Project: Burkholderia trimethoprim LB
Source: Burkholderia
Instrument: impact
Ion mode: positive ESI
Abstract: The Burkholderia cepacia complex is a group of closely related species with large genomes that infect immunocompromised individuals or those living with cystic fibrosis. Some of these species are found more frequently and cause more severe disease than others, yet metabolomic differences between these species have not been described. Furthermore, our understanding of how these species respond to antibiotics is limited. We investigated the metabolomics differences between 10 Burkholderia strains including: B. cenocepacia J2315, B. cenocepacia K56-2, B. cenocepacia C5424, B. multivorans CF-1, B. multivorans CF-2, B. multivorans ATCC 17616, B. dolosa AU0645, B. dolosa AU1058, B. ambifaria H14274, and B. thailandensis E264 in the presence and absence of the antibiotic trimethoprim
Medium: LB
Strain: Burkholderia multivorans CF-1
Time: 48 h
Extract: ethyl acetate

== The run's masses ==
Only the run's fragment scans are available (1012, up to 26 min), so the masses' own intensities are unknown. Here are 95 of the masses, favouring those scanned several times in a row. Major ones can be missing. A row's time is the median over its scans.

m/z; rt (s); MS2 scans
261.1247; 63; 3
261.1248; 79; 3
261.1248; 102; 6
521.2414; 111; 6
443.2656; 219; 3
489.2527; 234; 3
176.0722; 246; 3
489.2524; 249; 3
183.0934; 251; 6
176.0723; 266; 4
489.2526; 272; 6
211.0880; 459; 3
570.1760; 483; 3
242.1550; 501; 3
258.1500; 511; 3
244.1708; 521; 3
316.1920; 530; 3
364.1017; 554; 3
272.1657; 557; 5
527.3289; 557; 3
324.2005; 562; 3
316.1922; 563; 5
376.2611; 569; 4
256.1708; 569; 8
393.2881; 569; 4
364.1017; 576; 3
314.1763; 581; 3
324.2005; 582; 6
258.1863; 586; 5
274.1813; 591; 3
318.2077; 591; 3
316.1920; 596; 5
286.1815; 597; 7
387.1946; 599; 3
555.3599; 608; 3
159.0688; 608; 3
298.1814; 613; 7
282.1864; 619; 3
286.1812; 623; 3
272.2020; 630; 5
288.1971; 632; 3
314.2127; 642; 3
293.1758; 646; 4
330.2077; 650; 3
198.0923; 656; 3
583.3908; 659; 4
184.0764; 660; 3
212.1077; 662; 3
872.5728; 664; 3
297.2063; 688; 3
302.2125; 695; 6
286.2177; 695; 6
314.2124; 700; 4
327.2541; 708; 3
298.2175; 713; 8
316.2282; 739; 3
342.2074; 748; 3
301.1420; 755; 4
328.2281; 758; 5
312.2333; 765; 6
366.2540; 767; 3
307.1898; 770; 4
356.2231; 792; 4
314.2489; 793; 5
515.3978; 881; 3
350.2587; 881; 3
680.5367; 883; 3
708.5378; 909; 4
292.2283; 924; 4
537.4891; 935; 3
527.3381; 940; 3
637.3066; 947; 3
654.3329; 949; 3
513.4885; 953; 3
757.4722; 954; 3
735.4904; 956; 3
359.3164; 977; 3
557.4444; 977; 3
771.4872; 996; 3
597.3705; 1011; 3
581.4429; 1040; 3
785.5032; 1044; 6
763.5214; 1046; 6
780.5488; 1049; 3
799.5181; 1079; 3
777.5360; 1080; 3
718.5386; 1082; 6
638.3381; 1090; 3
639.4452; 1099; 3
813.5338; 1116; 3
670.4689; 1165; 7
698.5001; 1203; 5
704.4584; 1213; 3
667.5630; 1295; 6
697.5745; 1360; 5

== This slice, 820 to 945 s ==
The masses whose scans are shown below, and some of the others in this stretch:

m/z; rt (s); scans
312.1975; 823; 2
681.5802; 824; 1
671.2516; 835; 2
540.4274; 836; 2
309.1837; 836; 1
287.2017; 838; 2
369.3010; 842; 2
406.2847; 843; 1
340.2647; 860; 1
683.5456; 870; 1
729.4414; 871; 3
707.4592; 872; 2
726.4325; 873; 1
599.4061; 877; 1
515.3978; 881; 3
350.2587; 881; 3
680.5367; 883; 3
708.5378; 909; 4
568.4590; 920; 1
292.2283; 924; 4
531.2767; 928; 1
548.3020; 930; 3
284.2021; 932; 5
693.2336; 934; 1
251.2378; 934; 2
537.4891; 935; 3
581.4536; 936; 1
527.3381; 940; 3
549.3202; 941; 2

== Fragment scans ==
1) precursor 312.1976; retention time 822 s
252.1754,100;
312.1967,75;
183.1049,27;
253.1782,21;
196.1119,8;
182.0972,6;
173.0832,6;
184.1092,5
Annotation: Composition C20H26NO2+; not identified further. (p = 0.96).
Peak formulas, by exact mass: 182.0972 C13H12N+; 183.1049 C13H13N+•; 196.1119 C14H14N+; 252.1754 C18H22N+ (C2H4O2 lost); 312.1967 C20H26NO2+ (precursor)

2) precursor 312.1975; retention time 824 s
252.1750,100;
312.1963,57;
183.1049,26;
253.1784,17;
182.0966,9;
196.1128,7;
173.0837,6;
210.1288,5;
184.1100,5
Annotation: Composition C20H26NO2+; not identified further. (p = 0.96).
Peak formulas, by exact mass: 182.0966 C13H12N+; 183.1049 C13H13N+•; 196.1128 C14H14N+; 210.1288 C15H16N+; 252.1750 C18H22N+ (C2H4O2 lost); 312.1963 C20H26NO2+ (precursor)

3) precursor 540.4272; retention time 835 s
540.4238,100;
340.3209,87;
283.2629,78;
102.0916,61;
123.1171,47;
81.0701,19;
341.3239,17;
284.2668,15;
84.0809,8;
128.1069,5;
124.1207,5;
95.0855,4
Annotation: Ion C31H58NO6+, likely [M+H]+ of C31H57NO6; structure open. (p = 0.95).
Candidates for C31H57NO6 [M+H]+, with the chance of each: CCCCCCCCCCCCCCCC(=O)OCCN1C(C)(C)CC(OC(=O)CCC(=O)O)CC1(C)C (in silico) (23%); other (77%)
Peak formulas, by exact mass: 81.0701 C6H9+; 84.0809 C5H10N+; 95.0855 C7H11+; 102.0916 C5H12NO+; 123.1171 C9H15+; 128.1069 C7H14NO+; 283.2629 C18H35O2+; 340.3209 C21H42NO2+; 540.4238 C31H58NO6+ (precursor)

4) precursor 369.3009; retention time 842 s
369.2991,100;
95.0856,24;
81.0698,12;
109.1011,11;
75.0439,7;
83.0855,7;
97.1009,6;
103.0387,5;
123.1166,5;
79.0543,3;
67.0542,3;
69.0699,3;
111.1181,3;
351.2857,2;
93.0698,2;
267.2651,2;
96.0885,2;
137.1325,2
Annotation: Composition C22H41O4+; not identified further. (p = 0.98).
Peak formulas, by exact mass: 67.0542 C5H7+; 69.0699 C5H9+; 75.0439 C3H7O2+; 79.0543 C6H7+; 81.0698 C6H9+; 83.0855 C6H11+; 93.0698 C7H9+; 95.0856 C7H11+; 97.1009 C7H13+; 103.0387 C4H7O3+; 109.1011 C8H13+; 111.1181 C8H15+; 123.1166 C9H15+; 137.1325 C10H17+; 369.2991 C22H41O4+ (precursor)

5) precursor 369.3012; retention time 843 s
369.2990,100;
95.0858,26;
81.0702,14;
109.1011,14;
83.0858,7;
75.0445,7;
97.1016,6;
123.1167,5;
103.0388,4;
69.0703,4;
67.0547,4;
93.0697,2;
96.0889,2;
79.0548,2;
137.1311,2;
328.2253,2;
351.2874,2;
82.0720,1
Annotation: Composition C22H41O4+; not identified further. (p = 0.98).
Peak formulas, by exact mass: 67.0547 C5H7+; 69.0703 C5H9+; 75.0445 C3H7O2+; 79.0548 C6H7+; 81.0702 C6H9+; 83.0858 C6H11+; 93.0697 C7H9+; 95.0858 C7H11+; 97.1016 C7H13+; 103.0388 C4H7O3+; 109.1011 C8H13+; 123.1167 C9H15+; 369.2990 C22H41O4+ (precursor)

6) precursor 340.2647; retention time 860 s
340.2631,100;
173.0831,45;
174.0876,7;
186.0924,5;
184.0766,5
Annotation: Ion C23H34NO+, likely [M+H]+ of C23H33NO; structure open. (p = 0.94). Class: Quinolines and derivatives.
Peak formulas, by exact mass: 173.0831 C11H11NO+•; 184.0766 C12H10NO+; 186.0924 C12H12NO+; 340.2631 C23H34NO+ (precursor)

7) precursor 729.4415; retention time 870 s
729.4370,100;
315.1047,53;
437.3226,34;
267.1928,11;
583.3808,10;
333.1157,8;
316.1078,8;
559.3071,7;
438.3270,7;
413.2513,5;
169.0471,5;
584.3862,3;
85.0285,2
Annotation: Ion C36H66NaO13+, likely [M+Na]+ of C36H66O13; structure open. (p = 0.98). Class: Fatty Acyls.
Candidates for C36H66O13 [M+Na]+, with the chance of each: CCCCCCCCCCCC(CC(=O)OC(CCCCCCC)CC(=O)O)OC1OC(C)C(O)C(O)C1OC1OC(C)C(O)C(O)C1O (in silico) (19%); other (81%)
Peak formulas, by exact mass: 85.0285 C4H5O2+; 169.0471 C6H10NaO4+; 267.1928 C14H28NaO3+; 315.1047 C12H20NaO8+; 333.1157 C12H22NaO9+; 437.3226 C24H46NaO5+; 559.3071 C26H48NaO11+; 583.3808 C30H56NaO9+; 729.4370 C36H66NaO13+ (precursor)

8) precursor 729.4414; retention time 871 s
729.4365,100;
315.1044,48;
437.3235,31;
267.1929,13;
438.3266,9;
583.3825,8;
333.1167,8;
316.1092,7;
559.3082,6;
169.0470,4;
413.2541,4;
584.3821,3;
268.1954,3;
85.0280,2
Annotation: Ion C36H66NaO13+, likely [M+Na]+ of C36H66O13; structure open. (p = 0.98).
Candidates for C36H66O13 [M+Na]+, with the chance of each: CCCCCCCCCCCC(CC(=O)OC(CCCCCCC)CC(=O)O)OC1OC(C)C(O)C(O)C1OC1OC(C)C(O)C(O)C1O (in silico) (19%); other (81%)
Peak formulas, by exact mass: 85.0280 C4H5O2+; 169.0470 C6H10NaO4+; 267.1929 C14H28NaO3+; 437.3235 C24H46NaO5+; 559.3082 C26H48NaO11+; 583.3825 C30H56NaO9+; 729.4365 C36H66NaO13+ (precursor)

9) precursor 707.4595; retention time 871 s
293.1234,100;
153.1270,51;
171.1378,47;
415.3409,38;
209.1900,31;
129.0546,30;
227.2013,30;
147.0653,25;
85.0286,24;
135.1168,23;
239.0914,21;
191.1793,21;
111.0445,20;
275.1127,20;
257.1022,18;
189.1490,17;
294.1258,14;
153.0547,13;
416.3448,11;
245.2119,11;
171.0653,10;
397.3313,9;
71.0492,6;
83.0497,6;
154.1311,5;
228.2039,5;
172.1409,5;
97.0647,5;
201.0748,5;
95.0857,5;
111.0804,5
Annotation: Elutes with scan 7, and together they fit one molecule, C36H66O13, as [M+Na]+ there and [M+H]+ here. That would make the ion C36H67O13+.
Candidates for C36H66O13 [M+H]+, with the chance of each: CCCCCCCCCCCC(CC(=O)OC(CCCCCCC)CC(=O)O)OC1OC(C)C(O)C(O)C1OC1OC(C)C(O)C(O)C1O (in silico) (9%); CCCCCCCCCCCC(CC(=O)O)OC(=O)CC(CCCCCCC)OC1OC(C)C(O)C(O)C1OC1OC(C)C(O)C(O)C1O (in silico) (5%); other (86%)
Peak formulas, by exact mass: 71.0492 C4H7O+; 83.0497 C5H7O+; 85.0286 C4H5O2+; 95.0857 C7H11+; 97.0647 C6H9O+; 111.0445 C6H7O2+; 111.0804 C7H11O+; 129.0546 C6H9O3+; 135.1168 C10H15+; 147.0653 C6H11O4+; 153.0547 C8H9O3+; 153.1270 C10H17O+; 171.0653 C8H11O4+; 171.1378 C10H19O2+; 189.1490 C10H21O3+; 191.1793 C14H23+; 201.0748 C9H13O5+; 209.1900 C14H25O+; 227.2013 C14H27O2+; 239.0914 C12H15O5+; 245.2119 C14H29O3+; 257.1022 C12H17O6+; 275.1127 C12H19O7+; 293.1234 C12H21O8+; 397.3313 C24H45O4+; 415.3409 C24H47O5+

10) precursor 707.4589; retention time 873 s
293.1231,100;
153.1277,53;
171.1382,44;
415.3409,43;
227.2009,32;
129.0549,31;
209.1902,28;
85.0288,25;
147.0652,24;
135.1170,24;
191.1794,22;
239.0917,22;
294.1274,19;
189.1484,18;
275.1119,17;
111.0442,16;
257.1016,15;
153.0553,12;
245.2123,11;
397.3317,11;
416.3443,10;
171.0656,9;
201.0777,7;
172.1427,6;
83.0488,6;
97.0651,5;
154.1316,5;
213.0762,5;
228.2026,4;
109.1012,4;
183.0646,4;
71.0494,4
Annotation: Elutes with scan 7, and the two masses fit one molecule, C36H66O13, as [M+Na]+ there and [M+H]+ here. So this ion is probably C36H67O13+.
Candidates for C36H66O13 [M+H]+, with the chance of each: CCCCCCCCCCCC(CC(=O)OC(CCCCCCC)CC(=O)O)OC1OC(C)C(O)C(O)C1OC1OC(C)C(O)C(O)C1O (in silico) (9%); CCCCCCCCCCCC(CC(=O)O)OC(=O)CC(CCCCCCC)OC1OC(C)C(O)C(O)C1OC1OC(C)C(O)C(O)C1O (in silico) (5%); other (86%)
Peak formulas, by exact mass: 71.0494 C4H7O+; 83.0488 C5H7O+; 85.0288 C4H5O2+; 97.0651 C6H9O+; 109.1012 C8H13+; 111.0442 C6H7O2+; 129.0549 C6H9O3+; 135.1170 C10H15+; 147.0652 C6H11O4+; 153.0553 C8H9O3+; 153.1277 C10H17O+; 171.0656 C8H11O4+; 171.1382 C10H19O2+; 183.0646 C9H11O4+; 189.1484 C10H21O3+; 191.1794 C14H23+; 209.1902 C14H25O+; 213.0762 C10H13O5+; 227.2009 C14H27O2+; 239.0917 C12H15O5+; 245.2123 C14H29O3+; 257.1016 C12H17O6+; 275.1119 C12H19O7+; 293.1231 C12H21O8+; 397.3317 C24H45O4+; 415.3409 C24H47O5+

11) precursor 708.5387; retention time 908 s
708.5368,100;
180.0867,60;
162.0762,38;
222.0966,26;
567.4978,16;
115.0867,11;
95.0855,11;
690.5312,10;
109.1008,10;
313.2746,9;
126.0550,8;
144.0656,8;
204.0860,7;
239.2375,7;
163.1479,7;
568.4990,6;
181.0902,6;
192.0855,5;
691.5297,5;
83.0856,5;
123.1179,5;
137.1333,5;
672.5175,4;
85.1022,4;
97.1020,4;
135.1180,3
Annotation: Level 3: C41H73NO8 | [M+H]+ | Bacteriohopanetetrol carbapseudopentose ether or isomer | CC(CCC(O)C(O)C(O)COC1C(N)C(O)C(O)C1(O)CO)C1CCC2(C)C1CCC1(C)C2CCC2C3(C)CCCC(C)(C)C3CCC21C.
Peak formulas, by exact mass: 95.0855 C7H11+; 109.1008 C8H13+; 123.1179 C9H15+; 126.0550 C6H8NO2+; 137.1333 C10H17+; 144.0656 C6H10NO3+; 162.0762 C6H12NO4+; 163.1479 C12H19+; 180.0867 C6H14NO5+; 204.0860 C8H14NO5+; 222.0966 C8H16NO6+; 690.5312 C41H72NO7+ (H2O lost); 708.5368 C41H74NO8+ (precursor)

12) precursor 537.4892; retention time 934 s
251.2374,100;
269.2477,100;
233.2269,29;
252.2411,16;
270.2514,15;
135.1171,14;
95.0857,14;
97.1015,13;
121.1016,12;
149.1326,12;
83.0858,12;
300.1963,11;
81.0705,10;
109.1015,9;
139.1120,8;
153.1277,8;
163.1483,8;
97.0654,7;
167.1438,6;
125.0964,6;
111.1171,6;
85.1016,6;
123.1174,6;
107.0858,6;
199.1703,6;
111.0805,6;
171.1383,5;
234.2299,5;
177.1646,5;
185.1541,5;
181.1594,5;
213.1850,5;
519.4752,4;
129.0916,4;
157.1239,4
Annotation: Composition C34H65O4+; not identified further. (p = 1.00). Class: Fatty Acyls.
Peak formulas, by exact mass: 81.0705 C6H9+; 83.0858 C6H11+; 85.1016 C6H13+; 95.0857 C7H11+; 97.0654 C6H9O+; 97.1015 C7H13+; 107.0858 C8H11+; 109.1015 C8H13+; 111.0805 C7H11O+; 111.1171 C8H15+; 121.1016 C9H13+; 123.1174 C9H15+; 125.0964 C8H13O+; 129.0916 C7H13O2+; 135.1171 C10H15+; 139.1120 C9H15O+; 149.1326 C11H17+; 153.1277 C10H17O+; 163.1483 C12H19+; 167.1438 C11H19O+; 171.1383 C10H19O2+; 177.1646 C13H21+; 181.1594 C12H21O+; 185.1541 C11H21O2+; 199.1703 C12H23O2+; 213.1850 C13H25O2+; 233.2269 C17H29+; 251.2374 C17H31O+; 269.2477 C17H33O2+; 519.4752 C34H63O3+ (H2O lost)

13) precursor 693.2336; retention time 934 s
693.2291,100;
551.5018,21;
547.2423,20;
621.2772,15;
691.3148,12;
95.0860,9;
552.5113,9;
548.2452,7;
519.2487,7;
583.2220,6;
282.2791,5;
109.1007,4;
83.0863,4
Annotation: By mass alone: 95.0860 C7H11+, 83.0863 C6H11+.

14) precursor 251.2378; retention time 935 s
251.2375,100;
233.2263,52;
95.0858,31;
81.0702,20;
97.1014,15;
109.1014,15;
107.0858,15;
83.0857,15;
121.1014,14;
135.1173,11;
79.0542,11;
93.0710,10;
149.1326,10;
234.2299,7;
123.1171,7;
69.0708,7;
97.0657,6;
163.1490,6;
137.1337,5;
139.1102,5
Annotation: Composition C17H31O+; not identified further. (p = 1.00).
Peak formulas, by exact mass: 69.0708 C5H9+; 79.0542 C6H7+; 81.0702 C6H9+; 83.0857 C6H11+; 93.0710 C7H9+; 95.0858 C7H11+; 97.0657 C6H9O+; 97.1014 C7H13+; 107.0858 C8H11+; 109.1014 C8H13+; 121.1014 C9H13+; 123.1171 C9H15+; 135.1173 C10H15+; 137.1337 C10H17+; 149.1326 C11H17+; 163.1490 C12H19+ (C5H12O lost); 233.2263 C17H29+ (H2O lost); 251.2375 C17H31O+ (precursor)

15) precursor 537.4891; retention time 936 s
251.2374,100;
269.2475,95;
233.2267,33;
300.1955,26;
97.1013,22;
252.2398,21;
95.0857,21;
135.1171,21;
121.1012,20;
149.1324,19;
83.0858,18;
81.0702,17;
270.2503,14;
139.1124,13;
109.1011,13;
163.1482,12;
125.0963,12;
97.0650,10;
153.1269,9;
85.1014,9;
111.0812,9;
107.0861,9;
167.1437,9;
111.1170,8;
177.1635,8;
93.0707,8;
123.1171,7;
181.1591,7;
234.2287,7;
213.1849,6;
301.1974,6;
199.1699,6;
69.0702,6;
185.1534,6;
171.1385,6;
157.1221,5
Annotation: Composition C34H65O4+; not identified further. (p = 1.00). Class: Fatty Acyls.
Peak formulas, by exact mass: 69.0702 C5H9+; 81.0702 C6H9+; 83.0858 C6H11+; 85.1014 C6H13+; 93.0707 C7H9+; 95.0857 C7H11+; 97.0650 C6H9O+; 97.1013 C7H13+; 107.0861 C8H11+; 109.1011 C8H13+; 111.0812 C7H11O+; 111.1170 C8H15+; 121.1012 C9H13+; 123.1171 C9H15+; 125.0963 C8H13O+; 135.1171 C10H15+; 139.1124 C9H15O+; 149.1324 C11H17+; 153.1269 C10H17O+; 157.1221 C9H17O2+; 163.1482 C12H19+; 167.1437 C11H19O+; 171.1385 C10H19O2+; 177.1635 C13H21+; 181.1591 C12H21O+; 185.1534 C11H21O2+; 199.1699 C12H23O2+; 213.1849 C13H25O2+; 233.2267 C17H29+; 251.2374 C17H31O+; 269.2475 C17H33O2+

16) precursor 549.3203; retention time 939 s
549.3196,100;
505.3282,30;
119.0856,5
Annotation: Ion C32H46NaO6+, likely [M+Na]+ of C32H46O6; structure open. This scan alone may not settle the call. (p = 0.84).
Peak formulas, by exact mass: 119.0856 C9H11+; 505.3282 C31H46NaO4+ (CO2 lost); 549.3196 C32H46NaO6+ (precursor)

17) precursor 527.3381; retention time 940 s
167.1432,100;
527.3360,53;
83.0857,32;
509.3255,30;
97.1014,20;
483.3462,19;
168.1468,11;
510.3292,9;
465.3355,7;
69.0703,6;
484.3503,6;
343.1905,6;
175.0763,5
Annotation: Comes out with scan 16, and the two masses fit one molecule, C32H46O6, as [M+Na]+ there and [M+H]+ here. That would make the ion C32H47O6+.
Peak formulas, by exact mass: 69.0703 C5H9+; 83.0857 C6H11+; 97.1014 C7H13+; 167.1432 C11H19O+; 175.0763 C11H11O2+; 343.1905 C21H27O4+; 465.3355 C31H45O3+ (CH2O3 lost); 483.3462 C31H47O4+ (CO2 lost); 509.3255 C32H45O5+ (H2O lost); 527.3360 C32H47O6+ (precursor)

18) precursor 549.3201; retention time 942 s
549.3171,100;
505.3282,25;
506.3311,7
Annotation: Ion C32H46NaO6+, likely [M+Na]+ of C32H46O6; structure open. (p = 0.90).
Peak formulas, by exact mass: 505.3282 C31H46NaO4+ (CO2 lost); 549.3171 C32H46NaO6+ (precursor)

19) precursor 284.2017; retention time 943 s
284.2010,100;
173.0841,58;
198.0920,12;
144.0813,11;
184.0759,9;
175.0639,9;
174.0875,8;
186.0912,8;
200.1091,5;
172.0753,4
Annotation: Tentatively 3-methyl-2-[(E)-non-2-enyl]-1H-quinolin-4-one, CCCCCCC=CCc1[nH]c2ccccc2c(=O)c1C (C19H25NO, [M+H]+). (p = 0.61). Class: Quinolines and derivatives.
Candidates for C19H25NO [M+H]+, with the chance of each: 3-methyl-2-[(E)-non-2-enyl]-1H-quinolin-4-one, CCCCCCC=CCc1[nH]c2ccccc2c(=O)c1C (61%); 2-methyl-3-[(Z)-non-2-enyl]-1H-quinolin-4-one, CCCCCCC=CCc1c(C)[nH]c2ccccc2c1=O (6%); other (33%)
Peak formulas, by exact mass: 144.0813 C10H10N+; 172.0753 C11H10NO+; 173.0841 C11H11NO+•; 184.0759 C12H10NO+; 186.0912 C12H12NO+ (C7H14 lost); 198.0920 C13H12NO+ (C6H14 lost); 284.2010 C19H26NO+ (precursor)

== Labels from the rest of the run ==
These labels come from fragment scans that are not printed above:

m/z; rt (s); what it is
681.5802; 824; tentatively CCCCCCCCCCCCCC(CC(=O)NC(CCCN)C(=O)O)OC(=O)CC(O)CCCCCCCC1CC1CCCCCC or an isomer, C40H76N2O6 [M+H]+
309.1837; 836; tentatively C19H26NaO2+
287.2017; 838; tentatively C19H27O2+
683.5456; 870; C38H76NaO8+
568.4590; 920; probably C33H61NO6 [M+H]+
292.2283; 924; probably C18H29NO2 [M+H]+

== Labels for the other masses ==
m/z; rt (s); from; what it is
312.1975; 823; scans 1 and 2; C20H26NO2+
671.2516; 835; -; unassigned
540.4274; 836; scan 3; probably C31H57NO6 [M+H]+
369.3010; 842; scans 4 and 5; C22H41O4+
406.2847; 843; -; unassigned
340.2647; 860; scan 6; probably C23H33NO [M+H]+
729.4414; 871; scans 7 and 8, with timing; probably [M+Na]+ of the molecule that gives 707.4592 (C36H66O13)
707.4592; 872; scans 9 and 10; probably C36H66O13 [M+H]+
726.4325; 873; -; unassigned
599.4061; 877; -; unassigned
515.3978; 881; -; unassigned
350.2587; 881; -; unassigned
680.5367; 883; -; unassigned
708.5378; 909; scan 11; tentatively Bacteriohopanetetrol carbapseudopentose ether or an isomer, C41H73NO8 [M+H]+
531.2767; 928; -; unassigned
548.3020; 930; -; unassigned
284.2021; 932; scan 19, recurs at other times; tentatively 3-methyl-2-[(E)-non-2-enyl]-1H-quinolin-4-one, C19H25NO [M+H]+ (perhaps background, or a peak's tail)
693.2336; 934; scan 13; unassigned
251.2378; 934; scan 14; C17H31O+
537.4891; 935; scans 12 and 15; C34H65O4+
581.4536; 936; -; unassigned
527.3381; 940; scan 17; probably C32H46O6 [M+H]+
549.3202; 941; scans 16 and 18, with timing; probably [M+Na]+ of the molecule that gives 527.3381 (C32H46O6)

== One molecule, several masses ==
- At 872 s, 2 masses probably come from one molecule, C36H66O13: 707.4592 [M+H]+ and 729.4414 [M+Na]+.
- At 940 s, 2 masses probably come from one molecule, C32H46O6: 527.3381 [M+H]+ and 549.3202 [M+Na]+.